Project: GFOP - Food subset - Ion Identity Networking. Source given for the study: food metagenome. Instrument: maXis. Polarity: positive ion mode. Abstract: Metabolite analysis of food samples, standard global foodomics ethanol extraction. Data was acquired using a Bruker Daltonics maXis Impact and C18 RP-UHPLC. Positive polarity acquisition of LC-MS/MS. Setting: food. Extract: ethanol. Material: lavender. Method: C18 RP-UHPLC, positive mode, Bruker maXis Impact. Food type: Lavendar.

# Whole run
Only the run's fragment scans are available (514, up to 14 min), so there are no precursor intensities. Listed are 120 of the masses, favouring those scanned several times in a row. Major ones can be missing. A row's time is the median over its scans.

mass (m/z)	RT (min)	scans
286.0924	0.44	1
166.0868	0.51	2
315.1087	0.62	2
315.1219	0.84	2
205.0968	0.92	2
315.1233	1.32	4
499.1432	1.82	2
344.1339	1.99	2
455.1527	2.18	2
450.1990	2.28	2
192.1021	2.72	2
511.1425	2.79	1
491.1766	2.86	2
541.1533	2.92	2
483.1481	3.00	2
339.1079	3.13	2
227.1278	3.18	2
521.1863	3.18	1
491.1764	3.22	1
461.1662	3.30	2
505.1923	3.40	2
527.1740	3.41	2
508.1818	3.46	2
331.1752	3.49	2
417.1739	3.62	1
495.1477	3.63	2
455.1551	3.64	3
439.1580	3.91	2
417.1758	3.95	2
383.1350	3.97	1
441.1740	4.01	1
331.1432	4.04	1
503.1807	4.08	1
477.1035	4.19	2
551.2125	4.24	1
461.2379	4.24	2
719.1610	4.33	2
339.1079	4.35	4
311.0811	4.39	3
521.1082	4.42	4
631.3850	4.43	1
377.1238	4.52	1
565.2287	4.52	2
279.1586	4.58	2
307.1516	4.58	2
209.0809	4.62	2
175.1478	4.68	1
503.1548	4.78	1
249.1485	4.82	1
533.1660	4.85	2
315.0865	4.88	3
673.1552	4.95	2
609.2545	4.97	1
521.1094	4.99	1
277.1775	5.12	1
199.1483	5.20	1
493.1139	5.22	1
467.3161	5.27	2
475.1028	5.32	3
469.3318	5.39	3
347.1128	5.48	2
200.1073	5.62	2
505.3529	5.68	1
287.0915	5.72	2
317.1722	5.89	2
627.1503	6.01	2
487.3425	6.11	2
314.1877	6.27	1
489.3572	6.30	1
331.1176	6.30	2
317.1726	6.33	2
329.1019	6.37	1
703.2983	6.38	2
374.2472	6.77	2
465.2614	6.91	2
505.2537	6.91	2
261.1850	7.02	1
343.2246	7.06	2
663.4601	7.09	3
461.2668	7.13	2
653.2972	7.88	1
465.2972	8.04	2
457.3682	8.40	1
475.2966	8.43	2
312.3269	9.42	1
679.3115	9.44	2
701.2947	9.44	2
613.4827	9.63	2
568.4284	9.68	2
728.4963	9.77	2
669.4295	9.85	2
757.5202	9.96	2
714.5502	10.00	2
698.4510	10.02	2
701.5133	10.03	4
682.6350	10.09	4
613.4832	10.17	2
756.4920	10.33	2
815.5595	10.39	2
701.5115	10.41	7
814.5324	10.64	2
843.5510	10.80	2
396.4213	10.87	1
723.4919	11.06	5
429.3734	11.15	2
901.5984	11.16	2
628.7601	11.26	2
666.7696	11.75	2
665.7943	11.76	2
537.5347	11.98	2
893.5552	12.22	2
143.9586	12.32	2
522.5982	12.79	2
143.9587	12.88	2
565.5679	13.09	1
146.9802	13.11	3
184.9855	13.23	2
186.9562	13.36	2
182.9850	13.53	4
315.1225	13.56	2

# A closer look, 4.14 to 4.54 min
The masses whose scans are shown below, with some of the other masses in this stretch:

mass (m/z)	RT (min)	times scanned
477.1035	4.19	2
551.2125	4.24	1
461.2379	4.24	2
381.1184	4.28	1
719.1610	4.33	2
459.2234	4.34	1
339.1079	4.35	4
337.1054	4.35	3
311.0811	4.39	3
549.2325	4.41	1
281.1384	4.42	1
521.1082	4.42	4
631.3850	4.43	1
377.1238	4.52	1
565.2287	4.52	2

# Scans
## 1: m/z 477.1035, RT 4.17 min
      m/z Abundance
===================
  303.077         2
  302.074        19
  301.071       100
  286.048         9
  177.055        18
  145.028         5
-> Likely Diosmetin 7-glucuronide, COc1ccc(-c2cc(=O)c3c(O)cc(OC4OC(C(=O)O)C(O)C(O)C4O)cc3o2)cc1O or a close isomer (C22H20O12, [M+H]+).
Assigned peaks: 145.028 = C9H5O2+ | 177.055 = C10H9O3+ | 301.071 = C16H13O6+

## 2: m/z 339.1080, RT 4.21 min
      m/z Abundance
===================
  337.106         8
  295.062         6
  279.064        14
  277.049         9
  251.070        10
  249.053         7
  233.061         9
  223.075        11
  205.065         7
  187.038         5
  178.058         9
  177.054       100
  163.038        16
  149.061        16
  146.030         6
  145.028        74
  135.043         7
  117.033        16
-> Composition C16H19O8+; not identified further. Class: Cinnamic acids and derivatives.
Assigned peaks: 117.033 = C8H5O+ | 145.028 = C9H5O2+ | 149.061 = C9H9O2+ | 177.054 = C10H9O3+ | 187.038 = C11H7O3+ | 205.065 = C15H9O+ | 223.075 = C15H11O2+

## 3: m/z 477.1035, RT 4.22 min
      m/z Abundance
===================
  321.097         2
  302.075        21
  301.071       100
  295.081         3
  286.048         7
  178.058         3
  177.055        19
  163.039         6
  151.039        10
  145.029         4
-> Tentatively Diosmetin 7-glucuronide, COc1ccc(-c2cc(=O)c3c(O)cc(OC4OC(C(=O)O)C(O)C(O)C4O)cc3o2)cc1O or a related isomer (C22H20O12, [M+H]+).
Assigned peaks: 145.029 = C9H5O2+ | 151.039 = C8H7O3+ | 163.039 = C9H7O3+ | 177.055 = C10H9O3+ | 301.071 = C16H13O6+

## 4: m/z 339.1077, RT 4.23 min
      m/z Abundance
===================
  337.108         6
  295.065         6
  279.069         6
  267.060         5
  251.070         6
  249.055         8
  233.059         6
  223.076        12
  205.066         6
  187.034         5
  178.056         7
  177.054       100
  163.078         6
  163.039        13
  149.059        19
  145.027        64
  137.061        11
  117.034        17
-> Composition C16H19O8+; not identified further. Class: Cinnamic acids and derivatives. A better scan would help confirm this.
Assigned peaks: 117.034 = C8H5O+ | 149.059 = C9H9O2+ | 163.039 = C9H7O3+ | 177.054 = C10H9O3+ | 223.076 = C15H11O2+ | 249.055 = C16H9O3+

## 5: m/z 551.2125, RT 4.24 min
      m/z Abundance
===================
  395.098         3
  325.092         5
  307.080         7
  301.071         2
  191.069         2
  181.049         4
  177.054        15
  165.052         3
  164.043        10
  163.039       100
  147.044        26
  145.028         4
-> Ion formula probably C27H35O12+.
Chance of each structure for C27H34O12 [M+H]+: O=C(O)CC1CCC(=O)C1CC=CCCOC1OC(COC(=O)C=Cc2ccc(O)c(O)c2)C(O)C(O)C1O (0.44) | something else (0.56)
Assigned peaks: 145.028 = C9H5O2+ | 147.044 = C9H7O2+ | 163.039 = C9H7O3+ | 177.054 = C10H9O3+ | 181.049 = C9H9O4+ | 325.092 = C15H17O8+

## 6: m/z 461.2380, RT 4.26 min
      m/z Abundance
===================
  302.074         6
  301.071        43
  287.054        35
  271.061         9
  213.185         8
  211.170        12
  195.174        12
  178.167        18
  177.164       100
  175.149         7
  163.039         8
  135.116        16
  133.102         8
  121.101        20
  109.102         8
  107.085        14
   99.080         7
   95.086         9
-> C22H37O10+; most likely C22H36O10 as [M+H]+. No structure assigned.
Assigned peaks: 95.086 = C7H11+ | 99.080 = C6H11O+ | 107.085 = C8H11+ | 109.102 = C8H13+ | 121.101 = C9H13+ | 133.102 = C10H13+ | 135.116 = C10H15+ | 163.039 = C9H7O3+ | 175.149 = C13H19+ | 177.164 = C13H21+ | 195.174 = C13H23O+ | 211.170 = C13H23O2+ | 213.185 = C13H25O2+

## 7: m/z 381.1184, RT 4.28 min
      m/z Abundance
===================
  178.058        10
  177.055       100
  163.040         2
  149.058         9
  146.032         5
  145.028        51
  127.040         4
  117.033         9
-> Composition C18H21O9+; not identified further. Class: Cinnamic acids and derivatives.
Assigned peaks: 117.033 = C8H5O+ | 145.028 = C9H5O2+ | 177.055 = C10H9O3+

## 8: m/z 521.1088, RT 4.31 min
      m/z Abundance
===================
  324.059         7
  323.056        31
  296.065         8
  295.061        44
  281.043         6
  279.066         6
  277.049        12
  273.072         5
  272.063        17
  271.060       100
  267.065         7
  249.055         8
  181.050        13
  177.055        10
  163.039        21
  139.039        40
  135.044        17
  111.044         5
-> C27H21O11+; most likely C27H20O11 as [M+H]+. No structure assigned.
Assigned peaks: 111.044 = C6H7O2+ | 135.044 = C8H7O2+ | 139.039 = C7H7O3+ | 163.039 = C9H7O3+ | 177.055 = C10H9O3+ | 181.050 = C9H9O4+ | 249.055 = C16H9O3+ | 267.065 = C16H11O4+ | 271.060 = C15H11O5+ | 295.061 = C17H11O5+

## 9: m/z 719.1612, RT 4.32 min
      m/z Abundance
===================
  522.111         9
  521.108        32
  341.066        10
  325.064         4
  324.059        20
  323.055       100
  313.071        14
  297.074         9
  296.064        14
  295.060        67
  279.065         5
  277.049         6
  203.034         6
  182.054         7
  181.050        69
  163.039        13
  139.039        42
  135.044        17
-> [M+H]+ of Salvianolic acid B (C36H30O16); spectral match. O=C(C=Cc1ccc(O)c2c1C(C(=O)OC(Cc1ccc(O)c(O)c1)C(=O)O)C(c1ccc(O)c(O)c1)O2)OC(Cc1ccc(O)c(O)c1)C(=O)O. Belongs to Phenylpropanoids and polyketides > 2-arylbenzofuran flavonoids.
Assigned peaks: 135.044 = C8H7O2+ | 139.039 = C7H7O3+ | 163.039 = C9H7O3+ caffeoyl acylium | 181.050 = C9H9O4+ | 203.034 = C11H7O4+ | 277.049 = C17H9O4+ | 279.065 = C17H11O4+ | 295.060 = C17H11O5+ | 313.071 = C17H13O6+ | 323.055 = C18H11O6+ | 341.066 = C18H13O7+ | 521.108 = C27H21O11+

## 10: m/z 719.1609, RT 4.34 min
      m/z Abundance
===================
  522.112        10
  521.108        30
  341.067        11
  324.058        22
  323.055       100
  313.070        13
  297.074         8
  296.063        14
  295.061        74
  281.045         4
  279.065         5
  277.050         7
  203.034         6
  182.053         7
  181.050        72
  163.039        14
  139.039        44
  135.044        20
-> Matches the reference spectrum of Salvianolic acid B. Formula C36H30O16, ion [M+H]+, structure O=C(C=Cc1ccc(O)c2c1C(C(=O)OC(Cc1ccc(O)c(O)c1)C(=O)O)C(c1ccc(O)c(O)c1)O2)OC(Cc1ccc(O)c(O)c1)C(=O)O. Isomers are not excluded.
Assigned peaks: 135.044 = C8H7O2+ | 139.039 = C7H7O3+ | 163.039 = C9H7O3+ caffeoyl acylium | 181.050 = C9H9O4+ | 203.034 = C11H7O4+ | 277.050 = C17H9O4+ | 279.065 = C17H11O4+ | 281.045 = C16H9O5+ | 295.061 = C17H11O5+ | 313.070 = C17H13O6+ | 323.055 = C18H11O6+ | 341.067 = C18H13O7+ | 521.108 = C27H21O11+

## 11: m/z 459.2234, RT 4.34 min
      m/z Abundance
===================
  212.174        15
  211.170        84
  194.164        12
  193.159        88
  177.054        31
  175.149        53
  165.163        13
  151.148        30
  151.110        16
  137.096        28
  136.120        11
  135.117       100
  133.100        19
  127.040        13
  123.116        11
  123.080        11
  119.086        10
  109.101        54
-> Tentatively CC1=CC(=O)CC(C)(C)C1CCC(C)OC1OC(COC(=O)CC(=O)O)C(O)C(O)C1O or a related isomer (C22H34O10, [M+H]+). Class: Fatty Acyls.
Assigned peaks: 109.101 = C8H13+ | 119.086 = C9H11+ | 123.080 = C8H11O+ | 123.116 = C9H15+ | 127.040 = C6H7O3+ | 133.100 = C10H13+ | 135.117 = C10H15+ | 137.096 = C9H13O+ | 151.148 = C11H19+ | 165.163 = C12H21+ | 175.149 = C13H19+ | 177.054 = C10H9O3+ | 193.159 = C13H21O+ | 211.170 = C13H23O2+

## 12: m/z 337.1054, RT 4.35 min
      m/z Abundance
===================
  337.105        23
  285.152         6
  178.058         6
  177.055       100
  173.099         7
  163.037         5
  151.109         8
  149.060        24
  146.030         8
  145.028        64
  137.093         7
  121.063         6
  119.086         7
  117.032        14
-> Likely p-Hydroxyphenethyl trans-ferulate, COc1cc(C=CC(=O)OCCc2ccc(O)cc2)ccc1O or a close isomer (C18H18O5, [M+Na]+).
Assigned peaks: 119.086 = C9H11+ | 121.063 = C6H10NaO+ | 145.028 = C9H5O2+ | 149.060 = C9H9O2+ | 163.037 = C7H8NaO3+ | 177.055 = C10H9O3+ | 337.105 = C18H18NaO5+ precursor

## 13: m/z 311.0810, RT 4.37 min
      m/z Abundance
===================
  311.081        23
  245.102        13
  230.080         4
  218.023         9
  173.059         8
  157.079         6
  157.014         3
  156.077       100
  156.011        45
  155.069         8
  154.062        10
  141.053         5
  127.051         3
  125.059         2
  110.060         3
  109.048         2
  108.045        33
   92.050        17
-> Likely Sulfadimethoxine, COc1cc(NS(=O)(=O)c2ccc(N)cc2)nc(OC)n1 (C12H14N4O4S, [M+H]+).
Chance of each structure for C12H14N4O4S [M+H]+: Sulfadimethoxine, COc1cc(NS(=O)(=O)c2ccc(N)cc2)nc(OC)n1 (0.79) | sulphamoprine, COc1cc(OC)nc(NS(=O)(=O)c2ccc(N)cc2)n1 (0.09) | Sulfadoxine, COc1ncnc(NS(=O)(=O)c2ccc(N)cc2)c1OC (0.05) | something else (0.07)
Assigned peaks: 92.050 = C6H6N+ | 108.045 = C6H6NO+ | 154.062 = C6H8N3O2+ | 156.011 = C6H6NO2S+ | 156.077 = C6H10N3O2+ | 218.023 = C6H8N3O4S+ (C6H7N lost) | 245.102 = C12H13N4O2+ (H2O2S lost) | 311.081 = C12H15N4O4S+ precursor

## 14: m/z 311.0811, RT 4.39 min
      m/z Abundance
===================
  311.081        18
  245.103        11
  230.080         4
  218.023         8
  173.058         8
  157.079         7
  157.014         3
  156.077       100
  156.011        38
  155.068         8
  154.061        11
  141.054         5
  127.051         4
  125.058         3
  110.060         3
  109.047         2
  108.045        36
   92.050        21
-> Likely Sulfadimethoxine, COc1cc(NS(=O)(=O)c2ccc(N)cc2)nc(OC)n1 (C12H14N4O4S, [M+H]+). Class: Benzene and substituted derivatives.
Chance of each structure for C12H14N4O4S [M+H]+: Sulfadimethoxine, COc1cc(NS(=O)(=O)c2ccc(N)cc2)nc(OC)n1 (0.79) | sulphamoprine, COc1cc(OC)nc(NS(=O)(=O)c2ccc(N)cc2)n1 (0.09) | Sulfadoxine, COc1ncnc(NS(=O)(=O)c2ccc(N)cc2)c1OC (0.05) | something else (0.07)
Assigned peaks: 92.050 = C6H6N+ | 108.045 = C6H6NO+ | 154.061 = C6H8N3O2+ | 156.011 = C6H6NO2S+ | 156.077 = C6H10N3O2+ | 218.023 = C6H8N3O4S+ (C6H7N lost) | 245.103 = C12H13N4O2+ (H2O2S lost) | 311.081 = C12H15N4O4S+ precursor

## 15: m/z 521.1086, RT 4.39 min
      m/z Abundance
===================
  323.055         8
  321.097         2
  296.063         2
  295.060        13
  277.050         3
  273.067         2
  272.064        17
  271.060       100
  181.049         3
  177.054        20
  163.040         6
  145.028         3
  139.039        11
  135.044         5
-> C27H21O11+; most likely C27H20O11 as [M+H]+. No structure assigned.
Assigned peaks: 135.044 = C8H7O2+ | 139.039 = C7H7O3+ | 163.040 = C9H7O3+ | 177.054 = C10H9O3+ | 271.060 = C15H11O5+ | 295.060 = C17H11O5+ | 323.055 = C18H11O6+

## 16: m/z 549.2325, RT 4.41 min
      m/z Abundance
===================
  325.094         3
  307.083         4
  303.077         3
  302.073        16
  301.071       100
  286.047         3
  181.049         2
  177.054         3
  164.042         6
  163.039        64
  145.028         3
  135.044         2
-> C28H37O11+; most likely C28H36O11 as [M+H]+. No structure assigned.
Chance of each structure for C28H36O11 [M+H]+: CC(=O)C=CC1=C(C)C(O)C(OC2OC(COC(=O)C=Cc3ccc(O)c(O)c3)C(O)C(O)C2O)CC1(C)C (0.39) | CC1=CC(=O)CC(C)(C)C1(O)C=CC(C)OC1OC(COC(=O)C=Cc2ccc(O)c(O)c2)C(O)C(O)C1O (0.24) | something else (0.37)
Assigned peaks: 163.039 = C9H7O3+ | 301.071 = C16H13O6+

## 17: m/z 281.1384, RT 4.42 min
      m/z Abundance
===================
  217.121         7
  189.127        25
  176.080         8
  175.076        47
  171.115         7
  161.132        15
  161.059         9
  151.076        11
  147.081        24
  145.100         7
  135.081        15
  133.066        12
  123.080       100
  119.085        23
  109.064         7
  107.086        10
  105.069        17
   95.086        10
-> C15H21O5+; most likely C15H20O5 as [M+H]+. No structure assigned.
Chance of each structure for C15H20O5 [M+H]+: Phaseic acid, CC(C=CC1(O)C2(C)COC1(C)CC(=O)C2)=CC(=O)O (0.20) | CC(C)C1CCC2=C(C(=O)OC2)C1C=C(CO)C(=O)O (0.05) | something else (0.75)
Assigned peaks: 95.086 = C7H11+ | 105.069 = C8H9+ | 107.086 = C8H11+ | 109.064 = C7H9O+ | 119.085 = C9H11+ | 123.080 = C8H11O+ | 133.066 = C9H9O+ | 135.081 = C9H11O+ | 147.081 = C10H11O+ | 151.076 = C9H11O2+ | 161.059 = C10H9O2+ | 161.132 = C12H17+ | 175.076 = C11H11O2+ | 189.127 = C13H17O+ (C2H4O4 lost)

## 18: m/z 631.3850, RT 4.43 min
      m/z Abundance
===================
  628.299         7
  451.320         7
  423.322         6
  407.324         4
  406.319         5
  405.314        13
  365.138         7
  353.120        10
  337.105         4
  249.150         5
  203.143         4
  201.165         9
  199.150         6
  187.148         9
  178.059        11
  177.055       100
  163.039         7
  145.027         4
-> Ion formula probably C36H55O9+.
Assigned peaks: 163.039 = C9H7O3+ | 177.055 = C10H9O3+ | 187.148 = C14H19+ | 203.143 = C14H19O+ | 451.320 = C30H43O3+

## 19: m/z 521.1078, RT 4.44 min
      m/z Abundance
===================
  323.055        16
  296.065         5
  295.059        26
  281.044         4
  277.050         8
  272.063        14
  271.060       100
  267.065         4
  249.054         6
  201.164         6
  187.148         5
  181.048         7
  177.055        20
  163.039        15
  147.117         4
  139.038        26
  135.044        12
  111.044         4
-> C27H21O11+; most likely C27H20O11 as [M+H]+. No structure assigned.
Assigned peaks: 111.044 = C6H7O2+ | 135.044 = C8H7O2+ | 139.038 = C7H7O3+ | 163.039 = C9H7O3+ | 177.055 = C10H9O3+ | 249.054 = C16H9O3+ | 267.065 = C16H11O4+ | 271.060 = C15H11O5+ | 277.050 = C17H9O4+ | 281.044 = C16H9O5+ | 323.055 = C18H11O6+

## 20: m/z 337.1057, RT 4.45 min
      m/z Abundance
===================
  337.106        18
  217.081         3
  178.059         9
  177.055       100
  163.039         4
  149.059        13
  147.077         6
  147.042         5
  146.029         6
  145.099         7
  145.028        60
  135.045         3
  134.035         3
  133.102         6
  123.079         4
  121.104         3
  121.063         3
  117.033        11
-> Likely p-Hydroxyphenethyl trans-ferulate, COc1cc(C=CC(=O)OCCc2ccc(O)cc2)ccc1O or a close isomer (C18H18O5, [M+Na]+).
Assigned peaks: 117.033 = C8H5O+ | 133.102 = C10H13+ | 145.028 = C9H5O2+ | 147.042 = C7H8NaO2+ | 149.059 = C9H9O2+ | 163.039 = C9H7O3+ | 177.055 = C10H9O3+ | 337.106 = C18H18NaO5+ precursor

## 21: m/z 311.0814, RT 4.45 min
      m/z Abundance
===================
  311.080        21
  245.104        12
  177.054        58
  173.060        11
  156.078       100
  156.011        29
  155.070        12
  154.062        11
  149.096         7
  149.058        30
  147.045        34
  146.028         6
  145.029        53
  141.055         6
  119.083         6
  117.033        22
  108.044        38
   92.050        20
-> Likely Sulfadimethoxine, COc1cc(NS(=O)(=O)c2ccc(N)cc2)nc(OC)n1 (C12H14N4O4S, [M+H]+). Class: Benzene and substituted derivatives.
Chance of each structure for C12H14N4O4S [M+H]+: Sulfadimethoxine, COc1cc(NS(=O)(=O)c2ccc(N)cc2)nc(OC)n1 (0.79) | Sulfadoxine, COc1ncnc(NS(=O)(=O)c2ccc(N)cc2)c1OC (0.10) | sulphamoprine, COc1cc(OC)nc(NS(=O)(=O)c2ccc(N)cc2)n1 (0.07) | something else (0.04)
Assigned peaks: 92.050 = C6H6N+ | 108.044 = C6H6NO+ | 117.033 = C8H5O+ | 141.055 = C7H9O3+ | 145.029 = C9H5O2+ | 149.058 = C7H7N3O+• | 149.096 = C10H13O+ | 154.062 = C6H8N3O2+ | 155.070 = C8H11O3+ | 156.011 = C6H6NO2S+ | 177.054 = C10H9O3+ | 245.104 = C12H13N4O2+ (H2O2S lost) | 311.080 = C12H15N4O4S+ precursor

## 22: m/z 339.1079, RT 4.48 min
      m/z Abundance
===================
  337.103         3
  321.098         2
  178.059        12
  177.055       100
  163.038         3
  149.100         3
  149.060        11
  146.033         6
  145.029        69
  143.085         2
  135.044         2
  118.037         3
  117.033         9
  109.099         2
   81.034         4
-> Tentatively HY-N2723, COc1cc(C=CC(=O)OCC2OC(O)C(O)C(O)C2O)ccc1O or a related isomer (C16H20O9, [M+H-H2O]+). Class: Cinnamic acids and derivatives.
Chance of each structure for C16H20O9 [M+H-H2O]+: HY-N2723, COc1cc(C=CC(=O)OCC2OC(O)C(O)C(O)C2O)ccc1O (0.11) | Feruloyl Hexoside, COc1cc(C=CC(=O)OC2OC(CO)C(O)C(O)C2O)ccc1O (0.11) | something else (0.78)
Assigned peaks: 81.034 = C5H5O+ | 117.033 = C8H5O+ | 145.029 = C9H5O2+ | 149.060 = C9H9O2+ | 177.055 = C10H9O3+

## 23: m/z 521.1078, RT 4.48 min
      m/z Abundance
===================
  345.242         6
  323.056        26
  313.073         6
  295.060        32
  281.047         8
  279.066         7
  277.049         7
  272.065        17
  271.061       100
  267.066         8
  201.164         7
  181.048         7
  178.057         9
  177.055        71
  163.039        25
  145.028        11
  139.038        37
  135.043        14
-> C27H21O11+; most likely C27H20O11 as [M+H]+. No structure assigned.
Assigned peaks: 139.038 = C7H7O3+ | 145.028 = C9H5O2+ | 163.039 = C9H7O3+ | 177.055 = C10H9O3+ | 267.066 = C16H11O4+ | 271.061 = C15H11O5+ | 277.049 = C17H9O4+ | 279.066 = C17H11O4+ | 295.060 = C17H11O5+ | 323.056 = C18H11O6+

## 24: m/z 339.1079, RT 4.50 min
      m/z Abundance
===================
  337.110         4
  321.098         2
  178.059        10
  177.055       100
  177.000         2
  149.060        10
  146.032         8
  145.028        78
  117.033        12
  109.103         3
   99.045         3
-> Tentatively HY-N2723, COc1cc(C=CC(=O)OCC2OC(O)C(O)C(O)C2O)ccc1O or a related isomer (C16H20O9, [M+H-H2O]+). Class: Cinnamic acids and derivatives.
Chance of each structure for C16H20O9 [M+H-H2O]+: HY-N2723, COc1cc(C=CC(=O)OCC2OC(O)C(O)C(O)C2O)ccc1O (0.11) | Feruloyl Hexoside, COc1cc(C=CC(=O)OC2OC(CO)C(O)C(O)C2O)ccc1O (0.11) | something else (0.78)
Assigned peaks: 117.033 = C8H5O+ | 145.028 = C9H5O2+ | 149.060 = C9H9O2+ | 177.055 = C10H9O3+

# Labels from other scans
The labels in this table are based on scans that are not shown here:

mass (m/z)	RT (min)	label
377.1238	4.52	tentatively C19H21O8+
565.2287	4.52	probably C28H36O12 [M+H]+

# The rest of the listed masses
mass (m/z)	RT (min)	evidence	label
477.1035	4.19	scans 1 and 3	likely Diosmetin 7-glucuronide or an isomer, C22H20O12 [M+H]+
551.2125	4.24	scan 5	tentatively C27H35O12+
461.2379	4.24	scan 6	probably C22H36O10 [M+H]+
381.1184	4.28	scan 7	C18H21O9+
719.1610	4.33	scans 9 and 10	putatively Salvianolic acid B, C36H30O16 [M+H]+
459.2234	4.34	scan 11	tentatively CC1=CC(=O)CC(C)(C)C1CCC(C)OC1OC(COC(=O)CC(=O)O)C(O)C(O)C1O or an isomer, C22H34O10 [M+H]+
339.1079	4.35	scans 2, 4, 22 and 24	tentatively HY-N2723 or an isomer, C16H20O9 [M+H-H2O]+
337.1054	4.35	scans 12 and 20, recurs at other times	likely p-Hydroxyphenethyl trans-ferulate or an isomer, C18H18O5 [M+Na]+ (perhaps background, or a peak's tail)
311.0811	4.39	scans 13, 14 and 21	likely Sulfadimethoxine, C12H14N4O4S [M+H]+, often an added standard
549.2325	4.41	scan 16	probably C28H36O11 [M+H]+
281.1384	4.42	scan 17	probably C15H20O5 [M+H]+
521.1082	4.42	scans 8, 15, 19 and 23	probably C27H20O11 [M+H]+
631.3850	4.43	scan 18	tentatively C36H55O9+